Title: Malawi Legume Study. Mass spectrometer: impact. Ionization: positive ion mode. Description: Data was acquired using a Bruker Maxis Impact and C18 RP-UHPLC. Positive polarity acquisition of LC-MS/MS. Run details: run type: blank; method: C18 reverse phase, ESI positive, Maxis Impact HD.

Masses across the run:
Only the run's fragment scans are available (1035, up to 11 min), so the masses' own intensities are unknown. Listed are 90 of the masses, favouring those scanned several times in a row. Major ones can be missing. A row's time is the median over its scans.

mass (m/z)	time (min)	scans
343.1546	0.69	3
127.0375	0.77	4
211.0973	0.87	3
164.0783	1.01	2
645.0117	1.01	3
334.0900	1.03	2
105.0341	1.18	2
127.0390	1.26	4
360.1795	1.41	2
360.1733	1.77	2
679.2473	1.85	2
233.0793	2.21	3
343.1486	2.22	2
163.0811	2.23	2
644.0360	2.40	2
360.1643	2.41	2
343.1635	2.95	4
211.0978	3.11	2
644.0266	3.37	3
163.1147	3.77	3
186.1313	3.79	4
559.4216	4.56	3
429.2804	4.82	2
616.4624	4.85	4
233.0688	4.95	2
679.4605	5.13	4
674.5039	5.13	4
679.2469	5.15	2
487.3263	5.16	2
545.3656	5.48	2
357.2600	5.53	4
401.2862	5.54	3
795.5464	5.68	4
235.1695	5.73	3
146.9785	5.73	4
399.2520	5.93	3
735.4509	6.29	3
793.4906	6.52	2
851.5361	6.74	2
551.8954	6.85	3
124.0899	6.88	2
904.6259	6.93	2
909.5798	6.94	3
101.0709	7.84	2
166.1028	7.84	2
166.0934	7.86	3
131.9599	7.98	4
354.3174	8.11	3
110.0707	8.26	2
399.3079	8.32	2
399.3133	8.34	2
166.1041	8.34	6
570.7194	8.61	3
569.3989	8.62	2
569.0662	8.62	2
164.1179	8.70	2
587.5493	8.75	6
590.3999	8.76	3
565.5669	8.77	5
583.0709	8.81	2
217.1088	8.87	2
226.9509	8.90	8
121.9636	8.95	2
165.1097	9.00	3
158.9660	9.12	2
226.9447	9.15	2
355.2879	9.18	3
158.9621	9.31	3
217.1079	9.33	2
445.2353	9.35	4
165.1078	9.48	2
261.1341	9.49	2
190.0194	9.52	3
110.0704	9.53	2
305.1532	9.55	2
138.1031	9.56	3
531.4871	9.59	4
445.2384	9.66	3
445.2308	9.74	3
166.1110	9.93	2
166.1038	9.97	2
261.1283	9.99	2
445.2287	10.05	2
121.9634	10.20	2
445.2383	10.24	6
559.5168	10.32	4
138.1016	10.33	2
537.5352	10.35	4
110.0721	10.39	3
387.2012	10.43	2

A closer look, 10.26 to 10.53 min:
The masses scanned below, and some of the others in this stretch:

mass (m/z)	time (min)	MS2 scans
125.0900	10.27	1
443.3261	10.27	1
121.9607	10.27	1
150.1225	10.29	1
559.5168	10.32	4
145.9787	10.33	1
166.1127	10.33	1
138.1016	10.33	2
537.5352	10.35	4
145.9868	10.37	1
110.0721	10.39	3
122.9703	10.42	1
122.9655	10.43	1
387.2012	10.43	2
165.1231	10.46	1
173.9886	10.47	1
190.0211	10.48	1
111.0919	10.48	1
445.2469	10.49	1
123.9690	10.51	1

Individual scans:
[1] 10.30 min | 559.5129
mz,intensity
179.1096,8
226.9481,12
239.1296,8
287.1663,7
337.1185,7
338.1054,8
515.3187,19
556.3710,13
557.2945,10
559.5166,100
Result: Tentative composition C34H68N2NaO2+. This ion alone may not settle the call.

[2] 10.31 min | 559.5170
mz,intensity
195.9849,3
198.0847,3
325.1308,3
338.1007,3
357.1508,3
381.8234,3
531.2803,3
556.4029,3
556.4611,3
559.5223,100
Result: Tentative composition C34H68N2NaO2+. This ion alone may not settle the call.

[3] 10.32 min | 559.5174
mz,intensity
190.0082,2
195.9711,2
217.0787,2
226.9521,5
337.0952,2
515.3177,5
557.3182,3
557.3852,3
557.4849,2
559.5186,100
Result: Tentative composition C34H68N2NaO2+. This ion alone may not settle the call.

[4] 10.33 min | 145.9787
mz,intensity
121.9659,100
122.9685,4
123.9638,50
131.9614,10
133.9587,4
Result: Reads as inorganic or metal-containing ion.

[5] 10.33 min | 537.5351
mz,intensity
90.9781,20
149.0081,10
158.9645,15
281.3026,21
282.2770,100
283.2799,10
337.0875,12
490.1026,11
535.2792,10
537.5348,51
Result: Tentative composition C34H69N2O2+.
Fragment ions: 282.2770 C18H36NO+; 537.5348 C34H69N2O2+ (precursor)
Candidates for C34H68N2O2 [M+H]+, with the chance of each: N-[2-(hexadecanoylamino)ethyl]hexadecanamide, CCCCCCCCCCCCCCCC(=O)NCCNC(=O)CCCCCCCCCCCCCCC, p=0.38; something else, p=0.62

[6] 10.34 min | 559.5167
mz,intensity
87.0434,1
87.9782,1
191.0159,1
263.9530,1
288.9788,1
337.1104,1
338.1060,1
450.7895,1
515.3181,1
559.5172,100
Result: Tentative composition C34H68N2NaO2+. This ion alone may not settle the call.

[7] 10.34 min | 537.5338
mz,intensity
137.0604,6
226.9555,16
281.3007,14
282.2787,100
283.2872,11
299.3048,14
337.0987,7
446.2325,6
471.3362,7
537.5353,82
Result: Tentative composition C34H69N2O2+.
Fragment ions: 137.0604 C8H9O2+; 282.2787 C18H36NO+; 299.3048 C18H39N2O+; 537.5353 C34H69N2O2+ (precursor)
Candidates for C34H68N2O2 [M+H]+, with the chance of each: N-[2-(hexadecanoylamino)ethyl]hexadecanamide, CCCCCCCCCCCCCCCC(=O)NCCNC(=O)CCCCCCCCCCCCCCC, p=0.33; something else, p=0.67

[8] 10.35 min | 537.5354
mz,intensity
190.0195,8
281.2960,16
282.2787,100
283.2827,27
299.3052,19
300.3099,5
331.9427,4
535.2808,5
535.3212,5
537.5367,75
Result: Tentatively N-[2-(hexadecanoylamino)ethyl]hexadecanamide, CCCCCCCCCCCCCCCC(=O)NCCNC(=O)CCCCCCCCCCCCCCC or a related isomer (C34H68N2O2, [M+H]+). A better scan would help confirm this.
Fragment ions: 281.2960 C18H37N2+; 282.2787 C18H36NO+; 299.3052 C18H39N2O+; 537.5367 C34H69N2O2+ (precursor)

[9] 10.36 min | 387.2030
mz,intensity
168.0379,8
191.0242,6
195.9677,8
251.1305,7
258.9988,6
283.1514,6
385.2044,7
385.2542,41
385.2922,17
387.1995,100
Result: Tentative composition C20H27N4O4+. A better scan would help confirm this.

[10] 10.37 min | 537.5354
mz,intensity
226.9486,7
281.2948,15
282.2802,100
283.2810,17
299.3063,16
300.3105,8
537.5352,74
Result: Tentatively N-[2-(hexadecanoylamino)ethyl]hexadecanamide, CCCCCCCCCCCCCCCC(=O)NCCNC(=O)CCCCCCCCCCCCCCC or a related isomer (C34H68N2O2, [M+H]+). A better scan would help confirm this.
Fragment ions: 281.2948 C18H37N2+; 282.2802 C18H36NO+; 299.3063 C18H39N2O+; 537.5352 C34H69N2O2+ (precursor)

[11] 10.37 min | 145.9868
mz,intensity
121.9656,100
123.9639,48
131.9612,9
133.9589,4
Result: Reads as inorganic or metal-containing ion.

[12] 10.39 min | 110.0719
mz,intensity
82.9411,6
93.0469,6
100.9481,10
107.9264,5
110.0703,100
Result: Tentative composition C5H8N3+. A better scan would help confirm this.

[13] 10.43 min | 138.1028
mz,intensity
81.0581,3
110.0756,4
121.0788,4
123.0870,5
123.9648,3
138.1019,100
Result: C7H12N3+; most likely C7H11N3 as [M+H]+. No structure assigned.

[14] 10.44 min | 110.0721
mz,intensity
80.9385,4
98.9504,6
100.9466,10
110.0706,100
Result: Tentative composition C5H8N3+. A better scan would help confirm this.

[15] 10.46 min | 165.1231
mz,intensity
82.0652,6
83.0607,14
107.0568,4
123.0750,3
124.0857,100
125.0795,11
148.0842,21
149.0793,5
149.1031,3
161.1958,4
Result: Formula: undetermined. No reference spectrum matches.

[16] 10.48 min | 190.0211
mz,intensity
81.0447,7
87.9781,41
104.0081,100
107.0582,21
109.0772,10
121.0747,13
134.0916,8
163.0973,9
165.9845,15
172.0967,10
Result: Low-mass fragments fit 81.0447 C4H5N2+. Formula: undetermined. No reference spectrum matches.

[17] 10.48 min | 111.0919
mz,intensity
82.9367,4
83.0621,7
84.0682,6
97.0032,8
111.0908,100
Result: Tentative composition C6H11N2+. A better scan would help confirm this.

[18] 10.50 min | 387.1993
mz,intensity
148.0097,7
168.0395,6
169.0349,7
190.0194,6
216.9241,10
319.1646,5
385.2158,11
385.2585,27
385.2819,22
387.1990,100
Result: Low-mass fragments fit 168.0395 C6H6N3O3+. Formula: undetermined. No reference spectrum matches.

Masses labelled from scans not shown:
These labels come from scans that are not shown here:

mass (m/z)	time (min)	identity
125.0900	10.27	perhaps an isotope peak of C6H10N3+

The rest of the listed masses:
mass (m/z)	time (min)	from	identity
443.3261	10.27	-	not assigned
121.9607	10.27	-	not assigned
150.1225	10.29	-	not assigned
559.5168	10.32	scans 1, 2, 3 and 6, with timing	probably [M+Na]+ of the molecule that gives 537.5352 (tentatively N-[2-(hexadecanoylamino)ethyl]hexadecanamide or an isomer), usually a lab contaminant
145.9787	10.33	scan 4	probably an inorganic or metal-containing ion
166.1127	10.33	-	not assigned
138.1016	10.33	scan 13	probably C7H11N3 [M+H]+
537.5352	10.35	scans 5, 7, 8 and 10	tentatively N-[2-(hexadecanoylamino)ethyl]hexadecanamide or an isomer, C34H68N2O2 [M+H]+, usually a lab contaminant
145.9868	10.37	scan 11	probably an inorganic or metal-containing ion
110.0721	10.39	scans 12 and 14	tentatively C5H8N3+
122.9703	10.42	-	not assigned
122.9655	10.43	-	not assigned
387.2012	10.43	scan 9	tentatively C20H27N4O4+
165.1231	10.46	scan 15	not assigned
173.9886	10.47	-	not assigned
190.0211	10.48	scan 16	not assigned
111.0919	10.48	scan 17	tentatively C6H11N2+
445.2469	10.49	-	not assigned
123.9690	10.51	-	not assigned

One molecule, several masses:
- At 10.35 min, 2 masses probably come from one molecule, tentatively N-[2-(hexadecanoylamino)ethyl]hexadecanamide or an isomer (C34H68N2O2), usually a lab contaminant: 537.5352 [M+H]+ and 559.5168 [M+Na]+.